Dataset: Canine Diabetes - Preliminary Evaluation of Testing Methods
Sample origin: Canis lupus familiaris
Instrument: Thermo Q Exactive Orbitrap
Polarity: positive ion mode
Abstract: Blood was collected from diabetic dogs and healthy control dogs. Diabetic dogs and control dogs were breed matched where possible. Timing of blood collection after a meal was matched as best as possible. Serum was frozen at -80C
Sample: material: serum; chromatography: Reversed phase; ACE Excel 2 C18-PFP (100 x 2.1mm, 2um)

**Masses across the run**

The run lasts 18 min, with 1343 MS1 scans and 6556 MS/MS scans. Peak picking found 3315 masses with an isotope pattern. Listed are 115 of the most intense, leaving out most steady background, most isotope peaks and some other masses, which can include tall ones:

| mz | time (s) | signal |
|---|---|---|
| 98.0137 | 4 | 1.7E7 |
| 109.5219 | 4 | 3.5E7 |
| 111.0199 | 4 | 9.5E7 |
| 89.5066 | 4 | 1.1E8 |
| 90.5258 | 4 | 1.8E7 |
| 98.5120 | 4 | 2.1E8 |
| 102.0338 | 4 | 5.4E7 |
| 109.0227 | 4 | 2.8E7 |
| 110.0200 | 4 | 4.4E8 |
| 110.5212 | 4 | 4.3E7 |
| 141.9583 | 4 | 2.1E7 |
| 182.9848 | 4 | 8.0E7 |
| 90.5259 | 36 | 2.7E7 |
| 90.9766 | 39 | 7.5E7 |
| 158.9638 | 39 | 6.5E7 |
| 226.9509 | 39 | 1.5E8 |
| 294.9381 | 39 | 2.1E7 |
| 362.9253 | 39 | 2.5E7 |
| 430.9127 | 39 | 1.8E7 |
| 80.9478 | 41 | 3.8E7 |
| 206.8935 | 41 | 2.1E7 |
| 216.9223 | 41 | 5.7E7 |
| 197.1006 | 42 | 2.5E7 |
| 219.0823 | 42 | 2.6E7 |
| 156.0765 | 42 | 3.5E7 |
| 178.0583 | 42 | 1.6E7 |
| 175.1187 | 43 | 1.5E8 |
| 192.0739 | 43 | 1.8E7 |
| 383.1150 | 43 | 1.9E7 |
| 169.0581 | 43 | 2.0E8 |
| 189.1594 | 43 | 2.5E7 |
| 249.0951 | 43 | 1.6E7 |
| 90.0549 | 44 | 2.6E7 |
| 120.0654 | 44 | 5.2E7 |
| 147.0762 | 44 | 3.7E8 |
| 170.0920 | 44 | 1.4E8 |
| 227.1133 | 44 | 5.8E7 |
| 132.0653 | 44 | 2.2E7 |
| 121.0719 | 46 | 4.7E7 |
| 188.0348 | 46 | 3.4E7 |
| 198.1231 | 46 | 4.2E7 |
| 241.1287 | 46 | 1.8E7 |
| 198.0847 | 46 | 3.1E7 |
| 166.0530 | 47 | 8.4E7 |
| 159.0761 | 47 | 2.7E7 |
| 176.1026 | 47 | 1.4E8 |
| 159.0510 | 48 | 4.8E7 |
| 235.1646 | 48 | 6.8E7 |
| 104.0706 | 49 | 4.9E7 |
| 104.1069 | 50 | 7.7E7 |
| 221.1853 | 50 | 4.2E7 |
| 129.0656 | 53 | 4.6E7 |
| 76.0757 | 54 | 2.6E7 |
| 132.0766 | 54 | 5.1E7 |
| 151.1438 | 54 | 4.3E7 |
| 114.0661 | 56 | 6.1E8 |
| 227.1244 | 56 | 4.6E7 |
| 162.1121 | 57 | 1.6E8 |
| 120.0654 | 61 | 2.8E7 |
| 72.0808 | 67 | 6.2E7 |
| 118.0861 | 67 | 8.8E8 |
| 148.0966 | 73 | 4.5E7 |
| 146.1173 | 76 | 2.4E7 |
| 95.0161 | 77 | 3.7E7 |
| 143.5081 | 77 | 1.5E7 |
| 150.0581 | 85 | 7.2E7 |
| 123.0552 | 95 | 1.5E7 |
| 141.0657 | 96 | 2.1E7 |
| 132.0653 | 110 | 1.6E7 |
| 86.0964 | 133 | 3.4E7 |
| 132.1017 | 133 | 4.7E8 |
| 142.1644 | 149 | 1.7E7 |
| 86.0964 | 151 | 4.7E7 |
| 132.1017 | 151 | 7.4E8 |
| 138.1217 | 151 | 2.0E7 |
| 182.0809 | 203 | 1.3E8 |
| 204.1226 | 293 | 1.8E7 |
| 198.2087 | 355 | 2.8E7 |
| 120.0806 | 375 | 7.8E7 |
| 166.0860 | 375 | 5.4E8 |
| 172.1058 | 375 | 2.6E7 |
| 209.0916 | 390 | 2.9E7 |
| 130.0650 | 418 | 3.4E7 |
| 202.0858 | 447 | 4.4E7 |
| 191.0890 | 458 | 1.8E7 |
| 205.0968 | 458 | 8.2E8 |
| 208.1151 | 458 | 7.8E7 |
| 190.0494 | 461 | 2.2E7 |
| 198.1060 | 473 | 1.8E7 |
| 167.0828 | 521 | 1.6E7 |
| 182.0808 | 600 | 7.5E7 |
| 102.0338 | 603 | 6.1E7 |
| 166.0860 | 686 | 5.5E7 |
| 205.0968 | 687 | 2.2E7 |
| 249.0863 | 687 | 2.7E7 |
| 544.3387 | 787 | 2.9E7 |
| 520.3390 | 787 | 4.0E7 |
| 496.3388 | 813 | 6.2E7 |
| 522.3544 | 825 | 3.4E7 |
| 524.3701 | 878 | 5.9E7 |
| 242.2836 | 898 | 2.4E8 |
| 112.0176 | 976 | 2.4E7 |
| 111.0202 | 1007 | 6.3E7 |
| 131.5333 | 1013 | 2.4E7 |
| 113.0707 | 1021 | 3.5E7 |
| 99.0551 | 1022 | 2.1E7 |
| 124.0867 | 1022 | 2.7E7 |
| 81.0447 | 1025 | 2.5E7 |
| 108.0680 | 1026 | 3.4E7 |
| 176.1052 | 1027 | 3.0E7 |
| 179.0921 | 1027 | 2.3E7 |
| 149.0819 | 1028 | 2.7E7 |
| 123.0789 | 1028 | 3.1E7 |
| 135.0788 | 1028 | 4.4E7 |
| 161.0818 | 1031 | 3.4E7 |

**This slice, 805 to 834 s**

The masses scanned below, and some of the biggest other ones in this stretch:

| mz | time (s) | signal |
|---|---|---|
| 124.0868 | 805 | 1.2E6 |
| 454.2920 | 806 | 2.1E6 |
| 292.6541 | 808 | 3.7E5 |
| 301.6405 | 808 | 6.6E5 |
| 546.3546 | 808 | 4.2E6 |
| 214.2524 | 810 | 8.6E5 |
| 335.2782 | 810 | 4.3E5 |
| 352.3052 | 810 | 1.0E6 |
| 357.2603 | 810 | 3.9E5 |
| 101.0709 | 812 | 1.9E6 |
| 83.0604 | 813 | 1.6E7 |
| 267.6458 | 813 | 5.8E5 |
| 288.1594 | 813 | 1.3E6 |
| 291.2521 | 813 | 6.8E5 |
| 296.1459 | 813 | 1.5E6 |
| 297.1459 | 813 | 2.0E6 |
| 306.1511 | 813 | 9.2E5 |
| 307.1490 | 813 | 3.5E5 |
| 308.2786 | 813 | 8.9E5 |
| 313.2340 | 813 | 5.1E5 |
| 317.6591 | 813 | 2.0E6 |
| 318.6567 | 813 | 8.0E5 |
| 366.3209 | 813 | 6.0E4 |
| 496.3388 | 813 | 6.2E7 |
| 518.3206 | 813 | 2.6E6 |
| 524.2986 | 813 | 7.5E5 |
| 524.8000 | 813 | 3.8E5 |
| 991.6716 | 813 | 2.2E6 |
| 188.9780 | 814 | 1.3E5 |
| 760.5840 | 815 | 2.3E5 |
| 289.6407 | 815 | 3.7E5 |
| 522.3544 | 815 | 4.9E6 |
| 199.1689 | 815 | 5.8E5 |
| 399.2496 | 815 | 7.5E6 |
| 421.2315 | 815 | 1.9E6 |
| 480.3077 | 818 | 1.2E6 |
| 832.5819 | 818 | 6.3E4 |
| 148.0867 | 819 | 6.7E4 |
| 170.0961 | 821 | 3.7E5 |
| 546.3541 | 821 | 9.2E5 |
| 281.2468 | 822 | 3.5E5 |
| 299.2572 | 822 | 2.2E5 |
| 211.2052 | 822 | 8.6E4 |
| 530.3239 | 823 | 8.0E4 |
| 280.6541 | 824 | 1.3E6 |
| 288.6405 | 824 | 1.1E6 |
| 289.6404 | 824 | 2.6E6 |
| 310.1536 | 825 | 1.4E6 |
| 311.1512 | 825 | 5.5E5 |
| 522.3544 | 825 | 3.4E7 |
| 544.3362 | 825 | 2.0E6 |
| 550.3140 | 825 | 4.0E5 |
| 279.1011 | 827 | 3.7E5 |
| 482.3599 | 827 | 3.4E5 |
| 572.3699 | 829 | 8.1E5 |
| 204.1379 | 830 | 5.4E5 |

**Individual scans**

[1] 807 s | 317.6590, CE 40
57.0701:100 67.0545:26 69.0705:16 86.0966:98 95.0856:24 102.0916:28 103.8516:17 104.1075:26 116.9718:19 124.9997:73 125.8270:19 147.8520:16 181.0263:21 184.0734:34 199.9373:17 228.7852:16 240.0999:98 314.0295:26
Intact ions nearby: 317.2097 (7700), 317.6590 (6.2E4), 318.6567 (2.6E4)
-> Unassigned.

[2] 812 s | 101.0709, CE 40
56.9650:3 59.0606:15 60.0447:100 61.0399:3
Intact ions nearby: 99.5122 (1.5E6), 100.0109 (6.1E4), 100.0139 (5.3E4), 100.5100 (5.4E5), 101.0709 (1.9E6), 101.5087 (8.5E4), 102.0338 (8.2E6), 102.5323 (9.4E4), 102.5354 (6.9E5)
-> Composition C4H9N2O+; not identified further. Confidence 1.00.
Peaks:
- 59.0606 C2H7N2+ loss of C2H2O
- 60.0447 C2H6NO+ loss of C2H3N

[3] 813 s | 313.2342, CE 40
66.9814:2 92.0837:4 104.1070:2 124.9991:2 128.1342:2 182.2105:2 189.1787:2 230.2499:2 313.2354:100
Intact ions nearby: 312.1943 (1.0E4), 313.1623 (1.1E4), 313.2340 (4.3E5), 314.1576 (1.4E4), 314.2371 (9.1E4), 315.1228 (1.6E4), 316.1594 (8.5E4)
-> Composition C16H34NaO4+; not identified further. Another ion of the same compound would help confirm this.

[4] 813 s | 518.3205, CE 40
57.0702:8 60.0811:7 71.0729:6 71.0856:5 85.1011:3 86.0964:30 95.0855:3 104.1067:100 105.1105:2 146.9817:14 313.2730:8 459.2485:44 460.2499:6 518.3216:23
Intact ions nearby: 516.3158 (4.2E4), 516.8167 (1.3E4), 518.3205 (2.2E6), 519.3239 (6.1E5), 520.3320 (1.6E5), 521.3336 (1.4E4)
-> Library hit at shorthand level: LPC 16:0 | C24H50NO7P | [M+Na]+.
Peaks:
- 57.0702 C4H9+
- 60.0811 C3H10N+
- 71.0856 C5H11+
- 85.1011 C6H13+
- 86.0964 C5H12N+
- 95.0855 C7H11+
- 104.1067 C5H14NO+
- 146.9817 C2H5NaO4P+
- 313.2730 C19H37O3+
- 459.2485 C21H41NaO7P+ loss of C3H9N
- 518.3216 C24H50NNaO7P+ precursor

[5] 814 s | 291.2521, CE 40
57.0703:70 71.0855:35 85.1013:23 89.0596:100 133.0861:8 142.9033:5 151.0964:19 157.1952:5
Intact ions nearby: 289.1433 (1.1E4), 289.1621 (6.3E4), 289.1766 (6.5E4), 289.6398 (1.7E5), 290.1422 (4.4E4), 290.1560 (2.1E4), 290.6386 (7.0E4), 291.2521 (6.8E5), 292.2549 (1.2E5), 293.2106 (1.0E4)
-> Appears at about the same time as scan 3, and together they fit one molecule, C16H34O4, as [M+Na]+ there and [M+H]+ here. [M+H]+ of C16H34O4; probably 2-[2-(2-decoxyethoxy)ethoxy]ethanol, CCCCCCCCCCOCCOCCOCCO or a near isomer. Confidence 0.73. Class: Organooxygen compounds.
Peaks:
- 57.0703 C4H9+
- 71.0855 C5H11+
- 85.1013 C6H13+
- 151.0964 C6H15O4+
- 157.1952 C11H25+

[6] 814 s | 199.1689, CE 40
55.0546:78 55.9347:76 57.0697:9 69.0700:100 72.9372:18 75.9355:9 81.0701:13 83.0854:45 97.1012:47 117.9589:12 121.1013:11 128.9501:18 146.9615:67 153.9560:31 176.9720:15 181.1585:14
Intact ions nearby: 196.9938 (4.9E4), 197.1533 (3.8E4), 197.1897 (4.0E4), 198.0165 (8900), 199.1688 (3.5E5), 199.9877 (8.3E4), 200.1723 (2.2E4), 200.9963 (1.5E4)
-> Composition C12H23O2+; not identified further. Confidence 0.99.
Ranked candidates for C12H22O2 [M+H]+:
- Citronellyl acetate, CC(=O)OCCC(C)CCC=C(C)C: 21%
- 3Z-Decenyl acetate, CCCCCCC=CCCOC(C)=O: 12%
- Citronellyloxyacetaldehyde, CC(C)=CCCC(C)CCOCC=O: 3%
- other: 64%
Peaks:
- 55.0546 C4H7+
- 57.0697 C4H9+
- 69.0700 C5H9+
- 81.0701 C6H9+
- 83.0854 C6H11+
- 97.1012 C7H13+
- 121.1013 C9H13+
- 181.1585 C12H21O+ loss of H2O

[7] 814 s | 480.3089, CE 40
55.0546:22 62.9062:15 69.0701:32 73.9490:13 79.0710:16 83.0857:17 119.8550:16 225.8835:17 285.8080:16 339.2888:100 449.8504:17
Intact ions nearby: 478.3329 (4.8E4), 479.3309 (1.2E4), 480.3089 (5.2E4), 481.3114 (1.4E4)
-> Fragments are those of a lysophosphatidylethanolamine. Mass fits LPE 18:1, C23H46NO7P, as [M+H]+.
Peaks:
- 55.0546 C4H7+
- 69.0701 C5H9+
- 83.0857 C6H11+
- 339.2888 C21H39O3+

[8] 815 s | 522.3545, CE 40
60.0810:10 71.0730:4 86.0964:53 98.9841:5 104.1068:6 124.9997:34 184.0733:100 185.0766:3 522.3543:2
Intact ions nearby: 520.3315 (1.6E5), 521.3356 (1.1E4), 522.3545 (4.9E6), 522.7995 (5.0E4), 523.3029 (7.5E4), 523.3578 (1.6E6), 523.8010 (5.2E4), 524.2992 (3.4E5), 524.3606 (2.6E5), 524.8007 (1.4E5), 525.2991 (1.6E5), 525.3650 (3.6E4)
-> Fragments are those of a lysophosphatidylcholine. Mass fits LPC 18:1, C26H52NO7P, as [M+H]+. The chain is known only by its carbons and double bonds.
Peaks:
- 60.0810 C3H10N+
- 86.0964 C5H12N+
- 98.9841 H4O4P+
- 104.1068 C5H14NO+
- 124.9997 C2H6O4P+
- 184.0733 C5H15NO4P+
- 522.3543 C26H53NO7P+ precursor

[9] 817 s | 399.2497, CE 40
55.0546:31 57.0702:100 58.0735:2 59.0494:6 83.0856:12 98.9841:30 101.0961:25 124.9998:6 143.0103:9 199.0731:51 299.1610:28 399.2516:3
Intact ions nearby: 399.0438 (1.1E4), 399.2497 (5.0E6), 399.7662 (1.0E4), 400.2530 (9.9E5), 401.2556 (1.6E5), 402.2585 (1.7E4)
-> Best structure, with high confidence: Tri(butoxyethyl)phosphate, CCCCOCCOP(=O)(OCCOCCCC)OCCOCCCC (C18H39O7P, [M+H]+). Confidence 0.97.
Ranked candidates for C18H39O7P [M+H]+:
- Tri(butoxyethyl)phosphate, CCCCOCCOP(=O)(OCCOCCCC)OCCOCCCC: 97%
- other: 3%
Peaks:
- 55.0546 C4H7+
- 57.0702 C4H9+ (piece *CCCC)
- 59.0494 C3H7O+
- 83.0856 C6H11+
- 98.9841 H4O4P+
- 101.0961 C6H13O+ (piece *CCOCCCC)
- 124.9998 C2H6O4P+
- 143.0103 C2H8O5P+
- 199.0731 C6H16O5P+
- 299.1610 C12H28O6P+ (piece *OP(=O)(OCCOCCCC)OCCOCCCC)
- 399.2516 C18H40O7P+ precursor

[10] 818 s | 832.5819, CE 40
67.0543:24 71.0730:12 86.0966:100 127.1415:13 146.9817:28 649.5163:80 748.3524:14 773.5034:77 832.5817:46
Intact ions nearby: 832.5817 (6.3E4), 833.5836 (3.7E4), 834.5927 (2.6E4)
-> Ion C46H84NNaO8P+, likely [M+Na]+ of C46H84NO8P; structure open. Confidence 0.92. Class: Glycerophospholipids.
Peaks:
- 67.0543 C5H7+
- 86.0966 C5H12N+
- 146.9817 C2H5NaO4P+
- 832.5817 C46H84NNaO8P+ precursor

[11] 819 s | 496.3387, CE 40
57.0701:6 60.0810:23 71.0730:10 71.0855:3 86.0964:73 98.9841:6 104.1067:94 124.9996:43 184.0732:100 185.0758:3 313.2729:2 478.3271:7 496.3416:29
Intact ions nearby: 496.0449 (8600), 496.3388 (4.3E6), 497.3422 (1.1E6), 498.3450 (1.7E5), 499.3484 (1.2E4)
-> Comes out with scan 4, and the two masses fit one molecule, C24H50NO7P, as [M+Na]+ there and [M+H]+ here. [M+H]+ of LPC 16:0, C24H50NO7P (rule-based lipid annotation).
Peaks:
- 57.0701 C4H9+
- 60.0810 C3H10N+
- 86.0964 C5H12N+
- 98.9841 H4O4P+
- 104.1067 C5H14NO+
- 124.9996 C2H6O4P+
- 184.0732 C5H15NO4P+
- 496.3416 C24H51NO7P+ precursor

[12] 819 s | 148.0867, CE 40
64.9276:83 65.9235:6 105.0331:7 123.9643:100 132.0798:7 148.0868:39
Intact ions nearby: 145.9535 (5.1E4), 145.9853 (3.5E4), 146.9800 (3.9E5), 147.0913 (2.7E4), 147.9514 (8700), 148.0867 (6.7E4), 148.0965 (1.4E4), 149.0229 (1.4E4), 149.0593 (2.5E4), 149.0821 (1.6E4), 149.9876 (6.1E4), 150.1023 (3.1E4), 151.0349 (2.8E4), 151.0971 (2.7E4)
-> Composition C8H10N3+; not identified further. Another ion of the same compound would help confirm this. Much of the strong signal is not assigned to this ion.

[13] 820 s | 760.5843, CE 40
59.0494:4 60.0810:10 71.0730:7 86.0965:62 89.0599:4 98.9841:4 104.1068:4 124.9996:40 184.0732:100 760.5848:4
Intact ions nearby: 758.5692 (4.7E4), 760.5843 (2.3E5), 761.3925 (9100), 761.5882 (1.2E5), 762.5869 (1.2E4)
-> Level 3: PC 34:1 | C42H82NO8P | [M+H]+. Only the total of carbons and double bonds is known.
Peaks:
- 60.0810 C3H10N+
- 86.0965 C5H12N+
- 104.1068 C5H14NO+
- 124.9996 C2H6O4P+
- 184.0732 C5H15NO4P+
- 760.5848 C42H83NO8P+ precursor

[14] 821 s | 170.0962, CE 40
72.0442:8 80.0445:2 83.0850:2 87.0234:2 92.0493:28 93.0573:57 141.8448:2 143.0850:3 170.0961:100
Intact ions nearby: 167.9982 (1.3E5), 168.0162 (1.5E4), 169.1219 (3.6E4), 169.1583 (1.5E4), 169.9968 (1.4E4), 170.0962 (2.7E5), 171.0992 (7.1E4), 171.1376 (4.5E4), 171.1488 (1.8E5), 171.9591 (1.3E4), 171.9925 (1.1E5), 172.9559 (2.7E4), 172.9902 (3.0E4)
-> Composition C12H12N+; not identified further. Confidence 1.00.
Peaks:
- 92.0493 C6H6N+ loss of C6H6
- 93.0573 C6H7N+•
- 143.0850 C11H11+ loss of HCN
- 170.0961 C12H12N+ precursor

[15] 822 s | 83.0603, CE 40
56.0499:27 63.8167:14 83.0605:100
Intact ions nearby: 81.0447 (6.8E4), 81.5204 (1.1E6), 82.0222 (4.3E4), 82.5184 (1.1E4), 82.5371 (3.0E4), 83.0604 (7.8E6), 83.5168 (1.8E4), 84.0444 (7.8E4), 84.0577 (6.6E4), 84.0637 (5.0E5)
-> Composition C4H7N2+; not identified further. This scan alone may not settle the call. Confidence 0.98.
Ranked candidates for C4H6N2 [M+H]+:
- Fomepizole, Cc1cn[nH]c1: 19%
- 1-Methylimidazole, Cn1ccnc1: 4%
- other: 77%
Peaks:
- 56.0499 C3H6N+ loss of HCN
- 83.0605 C4H7N2+ precursor

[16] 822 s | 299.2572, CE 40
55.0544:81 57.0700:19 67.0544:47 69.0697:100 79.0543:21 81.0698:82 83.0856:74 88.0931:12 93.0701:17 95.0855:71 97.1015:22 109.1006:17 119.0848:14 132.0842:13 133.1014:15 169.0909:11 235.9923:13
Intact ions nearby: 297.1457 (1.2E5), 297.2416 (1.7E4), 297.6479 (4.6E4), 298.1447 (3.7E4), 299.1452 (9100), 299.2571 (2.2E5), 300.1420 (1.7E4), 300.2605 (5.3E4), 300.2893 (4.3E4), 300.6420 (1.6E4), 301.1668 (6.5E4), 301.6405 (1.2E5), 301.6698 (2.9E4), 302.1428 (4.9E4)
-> Composition C18H35O3+; not identified further. Confidence 1.00.
Peaks:
- 55.0544 C4H7+
- 57.0700 C4H9+
- 67.0544 C5H7+
- 69.0697 C5H9+
- 79.0543 C6H7+
- 81.0698 C6H9+
- 83.0856 C6H11+
- 93.0701 C7H9+
- 95.0855 C7H11+
- 97.1015 C7H13+
- 109.1006 C8H13+
- 119.0848 C9H11+
- 133.1014 C10H13+

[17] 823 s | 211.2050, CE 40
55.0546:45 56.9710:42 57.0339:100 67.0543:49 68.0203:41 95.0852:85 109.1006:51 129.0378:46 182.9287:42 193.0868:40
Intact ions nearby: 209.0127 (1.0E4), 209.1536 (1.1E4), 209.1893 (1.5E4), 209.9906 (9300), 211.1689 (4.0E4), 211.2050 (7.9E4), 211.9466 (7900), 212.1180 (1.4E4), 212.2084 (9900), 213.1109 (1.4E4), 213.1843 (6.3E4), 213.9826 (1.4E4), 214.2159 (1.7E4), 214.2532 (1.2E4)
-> Ion formula probably C14H27O+. Confidence 0.77.
Ranked candidates for C14H26O [M+H]+:
- 1-(1,2,4-trimethylcyclohex-3-en-1-yl)pentan-3-ol, CCC(O)CCC1(C)CCC(C)=CC1C: 10%
- 7,11-dimethyldodec-10-en-3-one, CCC(=O)CCCC(C)CCC=C(C)C: 5%
- 1,13-Tetradecadien-3-one, C=CCCCCCCCCCC(=O)CC: 4%
- other: 81%
Peaks:
- 55.0546 C4H7+
- 57.0339 C3H5O+
- 67.0543 C5H7+
- 95.0852 C7H11+
- 109.1006 C8H13+

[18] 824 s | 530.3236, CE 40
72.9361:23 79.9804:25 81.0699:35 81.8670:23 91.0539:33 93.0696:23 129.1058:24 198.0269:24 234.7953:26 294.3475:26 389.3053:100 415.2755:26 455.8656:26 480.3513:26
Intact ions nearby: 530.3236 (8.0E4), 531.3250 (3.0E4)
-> [M+H]+ of LPE 22:4, C27H48NO7P (rule-based lipid annotation).
Peaks:
- 81.0699 C6H9+
- 91.0539 C7H7+
- 93.0696 C7H9+
- 389.3053 C25H41O3+

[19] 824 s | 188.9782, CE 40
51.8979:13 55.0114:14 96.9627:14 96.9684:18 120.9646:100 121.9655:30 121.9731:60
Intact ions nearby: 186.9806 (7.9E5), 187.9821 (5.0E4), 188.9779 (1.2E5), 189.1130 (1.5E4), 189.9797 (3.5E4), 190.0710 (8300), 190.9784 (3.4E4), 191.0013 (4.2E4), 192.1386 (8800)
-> Reads as inorganic or metal-containing ion. Confidence 0.80.

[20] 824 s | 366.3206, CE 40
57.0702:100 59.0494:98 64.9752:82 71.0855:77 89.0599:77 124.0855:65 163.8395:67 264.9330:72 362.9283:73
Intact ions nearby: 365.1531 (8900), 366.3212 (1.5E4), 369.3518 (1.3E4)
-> Ion C19H44NO5+, likely [M+NH4]+ of C19H40O5; structure open. Much of the strong signal is not assigned to this ion.

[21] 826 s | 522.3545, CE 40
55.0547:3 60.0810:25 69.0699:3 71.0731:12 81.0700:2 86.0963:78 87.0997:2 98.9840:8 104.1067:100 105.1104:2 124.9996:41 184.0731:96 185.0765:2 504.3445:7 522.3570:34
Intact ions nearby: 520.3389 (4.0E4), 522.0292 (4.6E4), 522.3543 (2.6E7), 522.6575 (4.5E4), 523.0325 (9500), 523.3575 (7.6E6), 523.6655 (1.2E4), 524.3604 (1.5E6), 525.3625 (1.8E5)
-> LPC 18:1, C26H52NO7P, [M+H]+; lysophosphatidylcholine by its class-specific fragments.
Peaks:
- 60.0810 C3H10N+
- 86.0963 C5H12N+
- 98.9840 H4O4P+
- 104.1067 C5H14NO+
- 124.9996 C2H6O4P+
- 184.0731 C5H15NO4P+
- 504.3445 C26H51NO6P+ loss of H2O
- 522.3570 C26H53NO7P+ precursor

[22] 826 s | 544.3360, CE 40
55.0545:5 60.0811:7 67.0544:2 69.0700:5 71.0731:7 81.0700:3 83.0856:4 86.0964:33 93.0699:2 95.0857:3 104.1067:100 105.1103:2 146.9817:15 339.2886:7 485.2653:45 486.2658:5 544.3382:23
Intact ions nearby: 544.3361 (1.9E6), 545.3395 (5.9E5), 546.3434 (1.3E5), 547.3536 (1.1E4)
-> Comes out with scan 21, and the two masses fit one molecule, C26H52NO7P, as [M+H]+ there and [M+Na]+ here. LPC 18:1, C26H52NO7P, [M+Na]+ (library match).
Peaks:
- 81.0700 C6H9+
- 83.0856 C6H11+
- 86.0964 C5H12N+
- 95.0857 C7H11+
- 104.1067 C5H14NO+
- 146.9817 C2H5NaO4P+
- 339.2886 C21H39O3+
- 544.3382 C26H52NNaO7P+ precursor

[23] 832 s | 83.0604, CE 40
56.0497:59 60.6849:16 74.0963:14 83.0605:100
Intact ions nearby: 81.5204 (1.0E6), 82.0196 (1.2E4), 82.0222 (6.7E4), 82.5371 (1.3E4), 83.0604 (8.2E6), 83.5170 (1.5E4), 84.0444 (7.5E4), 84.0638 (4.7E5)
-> Ion C4H7N2+, likely [M+H]+ of C4H6N2; structure open. Confidence 0.96.
Ranked candidates for C4H6N2 [M+H]+:
- Fomepizole, Cc1cn[nH]c1: 11%
- 4-methylimidazole, Cc1cnc[nH]1: 7%
- other: 82%
Peaks:
- 56.0497 C3H6N+ loss of HCN
- 83.0605 C4H7N2+ precursor

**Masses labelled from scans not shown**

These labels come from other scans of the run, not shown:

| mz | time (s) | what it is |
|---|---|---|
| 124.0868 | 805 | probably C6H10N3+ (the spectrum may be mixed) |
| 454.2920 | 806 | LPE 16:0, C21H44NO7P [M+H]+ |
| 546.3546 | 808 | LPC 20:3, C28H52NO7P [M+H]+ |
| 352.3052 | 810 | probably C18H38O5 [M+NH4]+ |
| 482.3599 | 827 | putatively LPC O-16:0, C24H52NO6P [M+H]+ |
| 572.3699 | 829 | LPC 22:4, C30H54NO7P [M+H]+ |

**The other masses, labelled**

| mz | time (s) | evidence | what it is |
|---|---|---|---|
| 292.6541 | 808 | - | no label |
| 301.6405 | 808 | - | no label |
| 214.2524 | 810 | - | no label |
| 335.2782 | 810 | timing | probably [M+H]+ of the molecule that gives 352.3052 (C18H38O5) |
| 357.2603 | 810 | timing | probably [M+Na]+ of the molecule that gives 352.3052 (C18H38O5) |
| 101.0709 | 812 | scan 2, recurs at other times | C4H9N2O+ (perhaps background, or a peak's tail) |
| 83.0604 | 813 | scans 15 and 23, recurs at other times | probably C4H6N2 [M+H]+ (perhaps background, or a peak's tail) |
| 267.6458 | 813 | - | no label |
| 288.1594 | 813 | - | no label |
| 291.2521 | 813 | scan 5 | likely 2-[2-(2-decoxyethoxy)ethoxy]ethanol or an isomer, C16H34O4 [M+H]+, usually a lab contaminant |
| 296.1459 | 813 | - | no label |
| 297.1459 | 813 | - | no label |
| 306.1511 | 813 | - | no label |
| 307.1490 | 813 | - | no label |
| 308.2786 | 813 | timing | probably [M+NH4]+ of the molecule that gives 291.2521 (likely 2-[2-(2-decoxyethoxy)ethoxy]ethanol or an isomer), usually a lab contaminant |
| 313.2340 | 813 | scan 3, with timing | probably [M+Na]+ of the molecule that gives 291.2521 (likely 2-[2-(2-decoxyethoxy)ethoxy]ethanol or an isomer), usually a lab contaminant |
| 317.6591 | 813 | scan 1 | no label |
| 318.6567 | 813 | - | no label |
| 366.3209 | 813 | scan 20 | probably C19H40O5 [M+NH4]+ (the spectrum may be mixed) |
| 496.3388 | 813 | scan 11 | LPC 16:0, C24H50NO7P [M+H]+ |
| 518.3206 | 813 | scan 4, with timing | probably [M+Na]+ of the molecule that gives 496.3388 (LPC 16:0) |
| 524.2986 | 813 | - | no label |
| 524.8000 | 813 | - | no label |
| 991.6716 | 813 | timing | probably [2M+H]+ of the molecule that gives 496.3388 (LPC 16:0) |
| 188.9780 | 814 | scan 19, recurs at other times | probably an inorganic or metal-containing ion (perhaps background, or a peak's tail) |
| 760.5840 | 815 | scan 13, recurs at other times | PC 34:1, C42H82NO8P [M+H]+ (perhaps background, or a peak's tail) |
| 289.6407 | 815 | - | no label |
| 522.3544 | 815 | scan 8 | LPC 18:1, C26H52NO7P [M+H]+ |
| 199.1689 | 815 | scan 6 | C12H23O2+ |
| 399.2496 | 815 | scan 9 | Tri(butoxyethyl)phosphate, C18H39O7P [M+H]+, usually a lab contaminant |
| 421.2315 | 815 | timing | probably [M+Na]+ of the molecule that gives 399.2496 (Tri(butoxyethyl)phosphate), usually a lab contaminant |
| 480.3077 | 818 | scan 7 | LPE 18:1, C23H46NO7P [M+H]+ |
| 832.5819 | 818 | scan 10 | probably C46H84NO8P [M+Na]+ |
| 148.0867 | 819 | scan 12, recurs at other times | probably C8H10N3+ (the spectrum may be mixed) (perhaps background, or a peak's tail) |
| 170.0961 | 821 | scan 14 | C12H12N+ |
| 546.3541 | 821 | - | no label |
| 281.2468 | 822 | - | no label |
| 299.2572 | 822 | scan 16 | C18H35O3+ |
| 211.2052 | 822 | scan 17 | tentatively C14H27O+ |
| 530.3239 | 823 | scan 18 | LPE 22:4, C27H48NO7P [M+H]+ |
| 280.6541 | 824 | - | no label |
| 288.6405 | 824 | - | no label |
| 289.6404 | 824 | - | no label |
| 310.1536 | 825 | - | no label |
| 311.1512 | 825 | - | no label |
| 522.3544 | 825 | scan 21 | LPC 18:1, C26H52NO7P [M+H]+ |
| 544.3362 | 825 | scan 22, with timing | probably [M+Na]+ of the molecule that gives 522.3544 (LPC 18:1) |
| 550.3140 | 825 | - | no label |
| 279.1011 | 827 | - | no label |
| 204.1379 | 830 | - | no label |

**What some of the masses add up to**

- At 810 s, 3 masses probably come from one molecule, C18H38O5: 352.3052 [M+NH4]+, 335.2782 [M+H]+ and 357.2603 [M+Na]+.
- At 813 s, 3 masses probably come from one molecule, LPC 16:0 (C24H50NO7P): 496.3388 [M+H]+, 518.3206 [M+Na]+ and 991.6716 [2M+H]+.
- At 813 s, 3 masses probably come from one molecule, likely 2-[2-(2-decoxyethoxy)ethoxy]ethanol or an isomer (C16H34O4), usually a lab contaminant: 291.2521 [M+H]+, 313.2340 [M+Na]+ and 308.2786 [M+NH4]+.
- At 815 s, 2 masses probably come from one molecule, Tri(butoxyethyl)phosphate (C18H39O7P), usually a lab contaminant: 399.2496 [M+H]+ and 421.2315 [M+Na]+.
- At 825 s, 2 masses probably come from one molecule, LPC 18:1 (C26H52NO7P): 522.3544 [M+H]+ and 544.3362 [M+Na]+.